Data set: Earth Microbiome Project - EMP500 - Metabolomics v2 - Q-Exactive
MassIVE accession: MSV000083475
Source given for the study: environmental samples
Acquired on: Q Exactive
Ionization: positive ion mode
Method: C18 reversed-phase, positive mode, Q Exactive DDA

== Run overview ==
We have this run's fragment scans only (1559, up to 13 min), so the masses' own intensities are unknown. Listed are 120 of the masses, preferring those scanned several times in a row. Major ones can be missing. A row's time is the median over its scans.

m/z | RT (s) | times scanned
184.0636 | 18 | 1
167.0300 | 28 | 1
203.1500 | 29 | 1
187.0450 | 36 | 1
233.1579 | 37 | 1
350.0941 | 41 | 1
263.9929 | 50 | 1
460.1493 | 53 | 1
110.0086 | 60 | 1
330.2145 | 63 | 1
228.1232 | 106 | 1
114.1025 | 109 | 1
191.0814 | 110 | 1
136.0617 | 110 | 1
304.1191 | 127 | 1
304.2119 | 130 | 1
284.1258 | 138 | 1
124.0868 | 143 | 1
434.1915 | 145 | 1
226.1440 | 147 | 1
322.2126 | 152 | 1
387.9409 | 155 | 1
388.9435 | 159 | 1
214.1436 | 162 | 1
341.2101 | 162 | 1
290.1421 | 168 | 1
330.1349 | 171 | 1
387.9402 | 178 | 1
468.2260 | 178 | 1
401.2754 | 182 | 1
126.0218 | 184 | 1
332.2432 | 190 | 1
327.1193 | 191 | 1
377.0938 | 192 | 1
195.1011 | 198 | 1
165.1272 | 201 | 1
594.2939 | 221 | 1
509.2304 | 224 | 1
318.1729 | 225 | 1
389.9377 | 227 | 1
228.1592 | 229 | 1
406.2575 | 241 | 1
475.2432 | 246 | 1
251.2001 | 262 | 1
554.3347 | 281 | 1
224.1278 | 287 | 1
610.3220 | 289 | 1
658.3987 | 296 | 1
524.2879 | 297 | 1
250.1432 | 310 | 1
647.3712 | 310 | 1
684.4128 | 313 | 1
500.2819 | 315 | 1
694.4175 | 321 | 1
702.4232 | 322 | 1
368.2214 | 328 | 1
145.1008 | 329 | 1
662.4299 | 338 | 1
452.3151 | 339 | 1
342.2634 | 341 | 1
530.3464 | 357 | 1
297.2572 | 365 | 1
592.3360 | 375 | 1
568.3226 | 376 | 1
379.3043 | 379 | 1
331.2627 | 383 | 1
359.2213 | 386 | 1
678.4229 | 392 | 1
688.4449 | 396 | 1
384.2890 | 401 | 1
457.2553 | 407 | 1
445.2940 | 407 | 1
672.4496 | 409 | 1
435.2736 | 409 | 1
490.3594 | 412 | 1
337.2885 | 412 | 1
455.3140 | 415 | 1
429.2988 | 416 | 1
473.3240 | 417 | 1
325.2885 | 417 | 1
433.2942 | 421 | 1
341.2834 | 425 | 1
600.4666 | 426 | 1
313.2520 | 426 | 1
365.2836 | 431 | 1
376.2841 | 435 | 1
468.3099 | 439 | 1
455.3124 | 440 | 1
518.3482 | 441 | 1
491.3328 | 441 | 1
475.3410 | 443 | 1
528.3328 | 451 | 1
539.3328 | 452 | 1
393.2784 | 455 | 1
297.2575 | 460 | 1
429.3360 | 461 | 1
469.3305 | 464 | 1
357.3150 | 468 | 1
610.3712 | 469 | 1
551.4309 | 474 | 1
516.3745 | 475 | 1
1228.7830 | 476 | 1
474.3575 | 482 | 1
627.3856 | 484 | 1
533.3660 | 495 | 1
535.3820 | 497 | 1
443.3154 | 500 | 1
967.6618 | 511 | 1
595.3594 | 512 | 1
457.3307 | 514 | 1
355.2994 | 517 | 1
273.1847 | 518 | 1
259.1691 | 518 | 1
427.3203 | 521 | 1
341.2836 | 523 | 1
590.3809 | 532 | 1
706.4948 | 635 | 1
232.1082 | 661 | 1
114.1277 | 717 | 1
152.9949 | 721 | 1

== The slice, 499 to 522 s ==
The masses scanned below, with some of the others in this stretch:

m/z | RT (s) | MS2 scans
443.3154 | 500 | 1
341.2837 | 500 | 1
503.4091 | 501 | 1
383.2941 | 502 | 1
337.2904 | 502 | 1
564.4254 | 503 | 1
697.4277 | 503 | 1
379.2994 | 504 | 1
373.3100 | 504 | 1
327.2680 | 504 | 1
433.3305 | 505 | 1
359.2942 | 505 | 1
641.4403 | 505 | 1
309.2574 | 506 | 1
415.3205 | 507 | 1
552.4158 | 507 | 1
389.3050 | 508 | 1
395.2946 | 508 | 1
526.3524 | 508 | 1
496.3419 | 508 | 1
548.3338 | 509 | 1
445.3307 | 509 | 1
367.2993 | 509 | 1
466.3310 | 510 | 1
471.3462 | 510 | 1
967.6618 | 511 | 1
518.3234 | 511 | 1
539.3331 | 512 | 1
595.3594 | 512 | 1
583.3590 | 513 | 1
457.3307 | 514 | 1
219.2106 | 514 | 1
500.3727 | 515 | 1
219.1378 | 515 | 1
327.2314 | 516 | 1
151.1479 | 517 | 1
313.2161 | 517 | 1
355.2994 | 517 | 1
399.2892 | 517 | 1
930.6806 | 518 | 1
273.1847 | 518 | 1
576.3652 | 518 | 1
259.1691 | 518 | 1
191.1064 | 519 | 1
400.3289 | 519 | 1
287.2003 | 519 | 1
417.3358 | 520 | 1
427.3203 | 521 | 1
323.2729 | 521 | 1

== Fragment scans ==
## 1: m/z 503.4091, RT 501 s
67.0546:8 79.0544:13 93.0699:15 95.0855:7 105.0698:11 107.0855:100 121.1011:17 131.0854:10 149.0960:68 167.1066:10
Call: The ion is C32H55O4+. (p = 0.95).
Peaks: 67.0546: C5H7+; 79.0544: C6H7+; 93.0699: C7H9+; 95.0855: C7H11+; 105.0698: C8H9+; 107.0855: C8H11+; 131.0854: C10H11+; 149.0960: C10H13O+; 167.1066: C10H15O2+

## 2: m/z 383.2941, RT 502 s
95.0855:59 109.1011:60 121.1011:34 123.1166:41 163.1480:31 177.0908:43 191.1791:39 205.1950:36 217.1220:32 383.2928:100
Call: The ion is C26H39O2+. (p = 1.00).
Peaks: 95.0855: C7H11+; 109.1011: C8H13+; 163.1480: C12H19+; 177.0908: C11H13O2+; 191.1791: C14H23+; 205.1950: C15H25+; 217.1220: C14H17O2+; 383.2928: C26H39O2+ precursor

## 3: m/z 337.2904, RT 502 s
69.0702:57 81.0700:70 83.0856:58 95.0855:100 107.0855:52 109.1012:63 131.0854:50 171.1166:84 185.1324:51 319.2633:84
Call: Small ions: 171.1166 C13H15+, 131.0854 C10H11+, 109.1012 C8H13+, 107.0855 C8H11+, 95.0855 C7H11+, 83.0856 C6H11+, 81.0700 C6H9+, 69.0702 C5H9+. No formula scored well. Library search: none.

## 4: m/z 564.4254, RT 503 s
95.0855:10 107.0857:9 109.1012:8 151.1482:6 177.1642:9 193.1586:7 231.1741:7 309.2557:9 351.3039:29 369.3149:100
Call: C33H58NO6+; most likely C33H54O6 as [M+NH4]+. No structure assigned. (p = 0.98).
Peaks: 95.0855: C7H11+; 107.0857: C8H11+; 109.1012: C8H13+; 151.1482: C11H19+; 177.1642: C13H21+; 193.1586: C13H21O+; 231.1741: C16H23O+; 369.3149: C26H41O+

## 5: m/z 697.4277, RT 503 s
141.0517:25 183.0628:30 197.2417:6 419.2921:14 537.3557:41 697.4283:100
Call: Tentative composition C39H62NaO9+. (p = 0.83).
Peaks: 141.0517: C5H10NaO3+; 183.0628: C7H12NaO4+; 419.2921: C27H40NaO2+; 697.4283: C39H62NaO9+ precursor

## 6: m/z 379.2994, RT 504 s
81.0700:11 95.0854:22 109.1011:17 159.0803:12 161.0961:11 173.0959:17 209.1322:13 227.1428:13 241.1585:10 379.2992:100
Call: Tentative composition C27H39O+. (p = 0.86).
Peaks: 81.0700: C6H9+; 95.0854: C7H11+; 109.1011: C8H13+; 159.0803: C11H11O+; 161.0961: C11H13O+; 173.0959: C12H13O+; 209.1322: C16H17+; 227.1428: C16H19O+; 241.1585: C17H21O+; 379.2992: C27H39O+ precursor

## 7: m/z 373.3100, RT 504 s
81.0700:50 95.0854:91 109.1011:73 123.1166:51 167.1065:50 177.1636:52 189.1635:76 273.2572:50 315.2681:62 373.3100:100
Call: The ion is C25H41O2+. (p = 0.99).
Peaks: 81.0700: C6H9+; 95.0854: C7H11+; 109.1011: C8H13+; 167.1065: C10H15O2+; 177.1636: C13H21+; 189.1635: C14H21+; 273.2572: C20H33+; 315.2681: C22H35O+ (C3H6O lost); 373.3100: C25H41O2+ precursor

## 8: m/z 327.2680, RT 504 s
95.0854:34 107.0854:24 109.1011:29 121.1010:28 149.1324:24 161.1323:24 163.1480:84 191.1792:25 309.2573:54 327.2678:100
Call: The ion is C23H35O+. (p = 0.99).
Peaks: 95.0854: C7H11+; 107.0854: C8H11+; 109.1011: C8H13+; 149.1324: C11H17+; 161.1323: C12H17+; 163.1480: C12H19+; 191.1792: C14H23+; 309.2573: C23H33+ (H2O lost); 327.2678: C23H35O+ precursor

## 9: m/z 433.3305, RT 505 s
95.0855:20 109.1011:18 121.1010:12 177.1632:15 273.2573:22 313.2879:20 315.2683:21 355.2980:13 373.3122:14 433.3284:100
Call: The ion is C27H45O4+. (p = 0.99).
Peaks: 95.0855: C7H11+; 109.1011: C8H13+; 177.1632: C13H21+; 273.2573: C20H33+; 313.2879: C23H37+; 315.2683: C22H35O+; 355.2980: C25H39O+ (C2H6O3 lost); 433.3284: C27H45O4+ precursor

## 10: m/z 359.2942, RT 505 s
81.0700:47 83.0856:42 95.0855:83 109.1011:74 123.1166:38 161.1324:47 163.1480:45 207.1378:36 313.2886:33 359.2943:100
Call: The ion is C24H39O2+. (p = 1.00).
Peaks: 81.0700: C6H9+; 83.0856: C6H11+; 95.0855: C7H11+; 109.1011: C8H13+; 161.1324: C12H17+; 163.1480: C12H19+; 207.1378: C13H19O2+; 313.2886: C23H37+ (CH2O2 lost); 359.2943: C24H39O2+ precursor

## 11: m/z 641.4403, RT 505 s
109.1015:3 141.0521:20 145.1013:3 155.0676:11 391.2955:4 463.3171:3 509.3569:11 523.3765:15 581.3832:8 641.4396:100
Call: Small ions: 145.1013 C11H13+, 109.1015 C8H13+. No formula scored well. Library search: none.

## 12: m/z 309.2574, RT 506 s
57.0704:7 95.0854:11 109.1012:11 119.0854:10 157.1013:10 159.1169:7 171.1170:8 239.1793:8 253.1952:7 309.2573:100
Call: The ion is C23H33+. (p = 0.94).
Peaks: 57.0704: C4H9+; 95.0854: C7H11+; 109.1012: C8H13+; 119.0854: C9H11+; 157.1013: C12H13+; 159.1169: C12H15+; 171.1170: C13H15+; 239.1793: C18H23+ (C5H10 lost); 253.1952: C19H25+ (C4H8 lost); 309.2573: C23H33+ precursor

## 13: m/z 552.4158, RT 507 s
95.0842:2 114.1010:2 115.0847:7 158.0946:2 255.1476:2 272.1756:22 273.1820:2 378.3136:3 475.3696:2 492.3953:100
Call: Tentative composition C34H54N3O3+. (p = 0.85).
Peaks: 272.1756: C16H22N3O+; 492.3953: C32H50N3O+ (C2H4O2 lost)

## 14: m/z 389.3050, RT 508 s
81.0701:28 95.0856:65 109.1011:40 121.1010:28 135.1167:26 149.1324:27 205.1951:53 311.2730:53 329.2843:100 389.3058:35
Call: C25H41O3+; most likely C25H40O3 as [M+H]+. No structure assigned. (p = 0.85).
Peaks: 81.0701: C6H9+; 95.0856: C7H11+; 109.1011: C8H13+; 149.1324: C11H17+; 205.1951: C15H25+; 311.2730: C23H35+ (C2H6O3 lost); 329.2843: C23H37O+ (C2H4O2 lost); 389.3058: C25H41O3+ precursor

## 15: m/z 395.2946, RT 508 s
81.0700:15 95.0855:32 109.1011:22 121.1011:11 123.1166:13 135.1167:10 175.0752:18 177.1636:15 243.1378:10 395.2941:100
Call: The ion is C27H39O2+. (p = 1.00).
Peaks: 81.0700: C6H9+; 95.0855: C7H11+; 109.1011: C8H13+; 175.0752: C11H11O2+; 177.1636: C13H21+; 243.1378: C16H19O2+; 395.2941: C27H39O2+ precursor

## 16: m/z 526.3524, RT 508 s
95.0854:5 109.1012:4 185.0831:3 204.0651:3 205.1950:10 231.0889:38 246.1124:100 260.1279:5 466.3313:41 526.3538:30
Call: C32H48NO5+; most likely C32H47NO5 as [M+H]+. No structure assigned. (p = 0.82).
Peaks: 95.0854: C7H11+; 205.1950: C15H25+; 231.0889: C13H13NO3+•; 246.1124: C14H16NO3+; 260.1279: C15H18NO3+; 466.3313: C30H44NO3+ (C2H4O2 lost); 526.3538: C32H48NO5+ precursor

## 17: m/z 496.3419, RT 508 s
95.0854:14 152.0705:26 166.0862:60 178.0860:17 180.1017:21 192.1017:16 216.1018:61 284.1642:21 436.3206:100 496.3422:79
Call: The ion is C31H46NO4+. (p = 0.99).
Peaks: 95.0854: C7H11+; 152.0705: C8H10NO2+; 166.0862: C9H12NO2+; 178.0860: C10H12NO2+; 180.1017: C10H14NO2+; 192.1017: C11H14NO2+; 216.1018: C13H14NO2+; 284.1642: C18H22NO2+; 436.3206: C29H42NO2+ (C2H4O2 lost); 496.3422: C31H46NO4+ precursor

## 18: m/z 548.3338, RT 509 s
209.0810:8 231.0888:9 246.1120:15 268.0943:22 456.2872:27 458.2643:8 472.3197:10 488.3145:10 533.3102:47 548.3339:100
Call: Elutes with scan 16, and the two masses fit one molecule, C32H47NO5, as [M+H]+ there and [M+Na]+ here. So this ion is probably C32H47NNaO5+.
Peaks: 209.0810: C11H13O4+; 231.0888: C13H13NO3+•; 246.1120: C14H16NO3+; 268.0943: C14H15NNaO3+; 456.2872: C29H39NNaO2+ (C3H8O3 lost); 458.2643: C28H37NNaO3+ (C4H10O2 lost); 533.3102: C31H44NNaO5+•; 548.3339: C32H47NNaO5+ precursor

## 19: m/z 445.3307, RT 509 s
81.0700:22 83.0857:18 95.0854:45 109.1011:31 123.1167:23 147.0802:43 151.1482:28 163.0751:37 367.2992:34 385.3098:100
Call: The ion is C28H45O4+. (p = 1.00).
Peaks: 81.0700: C6H9+; 83.0857: C6H11+; 95.0854: C7H11+; 109.1011: C8H13+; 147.0802: C10H11O+; 151.1482: C11H19+; 163.0751: C10H11O2+; 367.2992: C26H39O+ (C2H6O3 lost); 385.3098: C26H41O2+ (C2H4O2 lost)

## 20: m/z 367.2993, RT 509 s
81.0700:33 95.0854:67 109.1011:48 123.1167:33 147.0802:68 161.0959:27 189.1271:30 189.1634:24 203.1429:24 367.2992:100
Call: The ion is C26H39O+. (p = 0.92).
Peaks: 81.0700: C6H9+; 95.0854: C7H11+; 109.1011: C8H13+; 147.0802: C10H11O+; 161.0959: C11H13O+; 189.1271: C13H17O+; 189.1634: C14H21+; 203.1429: C14H19O+; 367.2992: C26H39O+ precursor

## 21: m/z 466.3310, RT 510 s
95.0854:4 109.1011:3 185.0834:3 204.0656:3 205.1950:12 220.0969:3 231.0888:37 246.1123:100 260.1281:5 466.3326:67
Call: The ion is best explained as C30H44NO3+.
Peaks: 95.0854: C7H11+; 205.1950: C15H25+; 231.0888: C13H13NO3+•; 246.1123: C14H16NO3+; 260.1281: C15H18NO3+; 466.3326: C30H44NO3+ precursor

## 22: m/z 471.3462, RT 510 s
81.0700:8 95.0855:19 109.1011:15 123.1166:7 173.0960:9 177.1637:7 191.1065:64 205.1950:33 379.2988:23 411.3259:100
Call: The ion is C30H47O4+. (p = 1.00).
Peaks: 81.0700: C6H9+; 95.0855: C7H11+; 109.1011: C8H13+; 173.0960: C12H13O+; 177.1637: C13H21+; 191.1065: C12H15O2+; 205.1950: C15H25+; 379.2988: C27H39O+ (C3H8O3 lost); 411.3259: C28H43O2+ (C2H4O2 lost)

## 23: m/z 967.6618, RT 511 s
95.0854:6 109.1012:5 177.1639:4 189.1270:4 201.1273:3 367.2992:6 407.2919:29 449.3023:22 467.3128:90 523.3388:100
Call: Small ions: 109.1012 C8H13+, 95.0854 C7H11+. No formula scored well. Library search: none.

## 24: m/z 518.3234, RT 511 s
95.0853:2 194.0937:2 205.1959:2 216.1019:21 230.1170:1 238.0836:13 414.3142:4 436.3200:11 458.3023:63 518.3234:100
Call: C31H45NNaO4+; most likely C31H45NO4 as [M+Na]+. No structure assigned. (p = 0.96).
Peaks: 216.1019: C13H14NO2+; 238.0836: C13H13NNaO2+; 436.3200: C29H42NO2+ (C2H3NaO2 lost); 458.3023: C29H41NNaO2+ (C2H4O2 lost); 518.3234: C31H45NNaO4+ precursor

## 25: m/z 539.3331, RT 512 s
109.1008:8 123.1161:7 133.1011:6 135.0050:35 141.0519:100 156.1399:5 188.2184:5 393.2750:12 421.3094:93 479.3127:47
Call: Tentative composition C31H48NaO6+. (p = 0.79).
Peaks: 109.1008: C8H13+; 135.0050: C5H4NaO3+; 141.0519: C5H10NaO3+; 393.2750: C25H38NaO2+; 421.3094: C29H41O2+; 479.3127: C29H44NaO4+ (C2H4O2 lost)

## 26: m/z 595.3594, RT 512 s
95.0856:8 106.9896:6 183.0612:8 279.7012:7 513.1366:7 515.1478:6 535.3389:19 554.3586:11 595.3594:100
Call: The ion is C34H52NaO7+. (p = 0.91).
Peaks: 95.0856: C7H11+; 535.3389: C32H48NaO5+ (C2H4O2 lost); 595.3594: C34H52NaO7+ precursor

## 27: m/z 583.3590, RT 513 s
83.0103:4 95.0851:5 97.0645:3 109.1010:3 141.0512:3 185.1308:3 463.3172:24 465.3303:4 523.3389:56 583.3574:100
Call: C33H52NaO7+; most likely C33H52O7 as [M+Na]+. No structure assigned. (p = 0.99).
Ranked candidates for C33H52O7 [M+Na]+: CC(=O)OC(C(C)C(C)C(C)(C)OC(C)=O)C1(C)OC12C(O)CC1C3CCC4CC(=O)CCC4(C)C3CCC12C (11%); CC(=O)OC1C=C2C3CCC(C(C)CCCC(C)C)C3(C)CC(O)C2C2(C)CCC(OC(C)=O)C(OC(C)=O)C12 (in silico) (5%); none of these (84%)
Peaks: 83.0103: C2H4NaO2+; 95.0851: C7H11+; 97.0645: C6H9O+; 109.1010: C8H13+; 141.0512: C5H10NaO3+; 463.3172: C29H44NaO3+; 523.3389: C31H48NaO5+ (C2H4O2 lost); 583.3574: C33H52NaO7+ precursor

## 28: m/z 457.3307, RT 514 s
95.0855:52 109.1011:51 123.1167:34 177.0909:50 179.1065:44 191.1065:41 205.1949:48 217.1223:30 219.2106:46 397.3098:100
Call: The ion is C29H45O4+. (p = 0.99).
Peaks: 95.0855: C7H11+; 109.1011: C8H13+; 177.0909: C11H13O2+; 179.1065: C11H15O2+; 191.1065: C12H15O2+; 205.1949: C15H25+; 217.1223: C14H17O2+; 219.2106: C16H27+; 397.3098: C27H41O2+ (C2H4O2 lost)

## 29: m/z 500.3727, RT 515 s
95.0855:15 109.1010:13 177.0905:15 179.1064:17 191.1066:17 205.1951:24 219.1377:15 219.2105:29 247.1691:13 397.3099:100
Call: The ion is C31H50NO4+. (p = 0.98).
Peaks: 95.0855: C7H11+; 109.1010: C8H13+; 177.0905: C11H13O2+; 179.1064: C11H15O2+; 191.1066: C12H15O2+; 205.1951: C15H25+; 219.1377: C14H19O2+; 219.2105: C16H27+; 247.1691: C16H23O2+; 397.3099: C27H41O2+

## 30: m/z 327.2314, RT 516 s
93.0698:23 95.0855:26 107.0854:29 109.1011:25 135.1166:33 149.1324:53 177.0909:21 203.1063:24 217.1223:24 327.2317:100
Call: The ion is C22H31O2+. (p = 1.00).
Peaks: 93.0698: C7H9+; 95.0855: C7H11+; 107.0854: C8H11+; 109.1011: C8H13+; 149.1324: C11H17+; 177.0909: C11H13O2+; 203.1063: C13H15O2+; 217.1223: C14H17O2+; 327.2317: C22H31O2+ precursor

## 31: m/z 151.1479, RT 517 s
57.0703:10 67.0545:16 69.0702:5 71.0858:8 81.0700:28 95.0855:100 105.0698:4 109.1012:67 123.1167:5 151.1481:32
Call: The ion is C11H19+. Possibly formed in the source. (p = 1.00).
Peaks: 57.0703: C4H9+ (C7H10 lost); 67.0545: C5H7+ (C6H12 lost); 69.0702: C5H9+ (C6H10 lost); 71.0858: C5H11+ (C6H8 lost); 81.0700: C6H9+ (C5H10 lost); 95.0855: C7H11+ (C4H8 lost); 109.1012: C8H13+ (C3H6 lost); 151.1481: C11H19+ precursor

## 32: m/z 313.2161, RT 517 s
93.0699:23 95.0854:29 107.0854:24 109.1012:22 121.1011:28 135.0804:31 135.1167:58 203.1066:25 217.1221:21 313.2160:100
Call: The ion is C21H29O2+. (p = 0.99).
Peaks: 93.0699: C7H9+; 95.0854: C7H11+; 107.0854: C8H11+; 109.1012: C8H13+; 135.0804: C9H11O+; 203.1066: C13H15O2+; 217.1221: C14H17O2+ (C7H12 lost); 313.2160: C21H29O2+ precursor

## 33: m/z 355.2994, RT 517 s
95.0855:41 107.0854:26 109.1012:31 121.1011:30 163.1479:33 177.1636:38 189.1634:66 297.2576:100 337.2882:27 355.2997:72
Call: Tentative composition C25H39O+. (p = 0.70).
Peaks: 95.0855: C7H11+; 107.0854: C8H11+; 109.1012: C8H13+; 163.1479: C12H19+; 177.1636: C13H21+; 189.1634: C14H21+; 297.2576: C22H33+ (C3H6O lost); 337.2882: C25H37+ (H2O lost); 355.2997: C25H39O+ precursor

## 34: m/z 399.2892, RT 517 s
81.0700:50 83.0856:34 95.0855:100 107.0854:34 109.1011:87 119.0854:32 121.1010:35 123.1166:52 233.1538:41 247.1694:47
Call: The ion is C26H39O3+. (p = 1.00).
Peaks: 81.0700: C6H9+; 83.0856: C6H11+; 95.0855: C7H11+; 107.0854: C8H11+; 109.1011: C8H13+; 119.0854: C9H11+; 233.1538: C15H21O2+; 247.1694: C16H23O2+

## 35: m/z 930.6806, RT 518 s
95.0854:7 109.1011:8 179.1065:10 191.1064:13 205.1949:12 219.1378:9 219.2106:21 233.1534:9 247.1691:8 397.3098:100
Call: C58H92NO8+; most likely C29H44O4 as [2M+NH4]+. No structure assigned. This ion alone may not settle the call. (p = 0.76).
Peaks: 95.0854: C7H11+; 109.1011: C8H13+; 179.1065: C11H15O2+; 191.1064: C12H15O2+; 205.1949: C15H25+; 219.1378: C14H19O2+; 219.2106: C16H27+; 233.1534: C15H21O2+; 247.1691: C16H23O2+; 397.3098: C27H41O2+

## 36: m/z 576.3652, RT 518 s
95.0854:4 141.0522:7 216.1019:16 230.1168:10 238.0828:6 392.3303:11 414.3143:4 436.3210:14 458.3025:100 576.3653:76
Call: Tentative composition C34H51NNaO5+. This ion alone may not settle the call. (p = 0.80).
Peaks: 141.0522: C5H10NaO3+; 216.1019: C13H14NO2+; 230.1168: C14H16NO2+; 238.0828: C13H13NNaO2+; 392.3303: C28H42N+; 436.3210: C29H42NO2+; 458.3025: C29H41NNaO2+; 576.3653: C34H51NNaO5+ precursor

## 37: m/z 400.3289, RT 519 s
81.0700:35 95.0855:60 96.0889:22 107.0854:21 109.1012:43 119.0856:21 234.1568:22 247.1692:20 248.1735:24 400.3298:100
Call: Tentative composition C27H43O2+. The selected precursor is its M+1 isotope peak. (p = 0.67)

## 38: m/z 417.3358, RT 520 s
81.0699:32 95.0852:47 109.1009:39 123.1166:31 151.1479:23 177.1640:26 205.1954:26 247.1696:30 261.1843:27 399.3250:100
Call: The ion is C27H45O3+. (p = 1.00).
Ranked candidates for C27H46O4 [M+H-H2O]+: CCC1C(O)C2C(CCC3(C)C(C(C)CCC(=O)O)CCC23C)C2(C)CCC(O)CC12 (7%); CCC1C2CC(O)CCC2(C)C2CCC3(C)C(C(C)CCC(=O)O)CCC3C2(C)C1O (3%); none of these (90%)
Peaks: 81.0699: C6H9+; 95.0852: C7H11+; 109.1009: C8H13+; 151.1479: C11H19+; 177.1640: C13H21+; 205.1954: C15H25+; 247.1696: C16H23O2+; 261.1843: C17H25O2+; 399.3250: C27H43O2+ (H2O lost)

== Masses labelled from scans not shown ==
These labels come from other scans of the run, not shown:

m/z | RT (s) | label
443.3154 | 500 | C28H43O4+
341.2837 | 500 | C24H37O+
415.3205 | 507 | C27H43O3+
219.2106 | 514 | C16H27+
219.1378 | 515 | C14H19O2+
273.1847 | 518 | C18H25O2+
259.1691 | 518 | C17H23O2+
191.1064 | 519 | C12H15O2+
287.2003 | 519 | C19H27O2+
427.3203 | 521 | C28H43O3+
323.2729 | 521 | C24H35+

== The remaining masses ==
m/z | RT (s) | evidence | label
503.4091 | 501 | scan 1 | C32H55O4+
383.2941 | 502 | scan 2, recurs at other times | C26H39O2+ (perhaps background, or a peak's tail)
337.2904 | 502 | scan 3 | unknown
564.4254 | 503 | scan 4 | probably C33H54O6 [M+NH4]+
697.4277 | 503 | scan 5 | tentatively C39H62NaO9+
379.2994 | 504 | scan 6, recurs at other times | tentatively C27H39O+ (perhaps background, or a peak's tail)
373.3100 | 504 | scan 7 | C25H41O2+
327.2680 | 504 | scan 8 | C23H35O+
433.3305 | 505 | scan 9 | C27H45O4+
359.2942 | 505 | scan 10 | C24H39O2+
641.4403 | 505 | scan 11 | unknown
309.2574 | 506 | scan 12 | C23H33+
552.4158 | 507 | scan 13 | tentatively C34H54N3O3+
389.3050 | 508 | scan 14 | probably C25H40O3 [M+H]+
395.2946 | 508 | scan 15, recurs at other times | C27H39O2+ (perhaps background, or a peak's tail)
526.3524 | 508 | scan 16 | probably C32H47NO5 [M+H]+
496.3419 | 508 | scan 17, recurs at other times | C31H46NO4+ (perhaps background, or a peak's tail)
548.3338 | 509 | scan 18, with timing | probably [M+Na]+ of the molecule that gives 526.3524 (C32H47NO5)
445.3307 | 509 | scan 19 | C28H45O4+
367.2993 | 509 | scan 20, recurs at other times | C26H39O+ (perhaps background, or a peak's tail)
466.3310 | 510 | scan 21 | C30H44NO3+
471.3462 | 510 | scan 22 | C30H47O4+
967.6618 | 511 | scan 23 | unknown
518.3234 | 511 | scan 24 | probably C31H45NO4 [M+Na]+
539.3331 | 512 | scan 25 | tentatively C31H48NaO6+
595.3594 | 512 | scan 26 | C34H52NaO7+
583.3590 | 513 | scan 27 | probably C33H52O7 [M+Na]+
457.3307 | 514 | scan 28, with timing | probably [M+H]+ of the molecule that gives 930.6806 (C29H44O4)
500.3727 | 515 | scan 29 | C31H50NO4+
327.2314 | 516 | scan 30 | C22H31O2+
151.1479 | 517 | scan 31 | C11H19+
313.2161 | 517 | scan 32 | C21H29O2+
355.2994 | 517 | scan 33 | tentatively C25H39O+
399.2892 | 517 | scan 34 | C26H39O3+
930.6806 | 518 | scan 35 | probably C29H44O4 [2M+NH4]+
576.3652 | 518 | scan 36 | tentatively C34H51NNaO5+
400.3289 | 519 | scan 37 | perhaps an isotope peak of C27H43O2+
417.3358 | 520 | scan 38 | C27H45O3+

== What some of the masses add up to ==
- At 508 s, 2 masses probably come from one molecule, C32H47NO5: 526.3524 [M+H]+ and 548.3338 [M+Na]+.
- At 518 s, 2 masses probably come from one molecule, C29H44O4: 930.6806 [2M+NH4]+ and 457.3307 [M+H]+.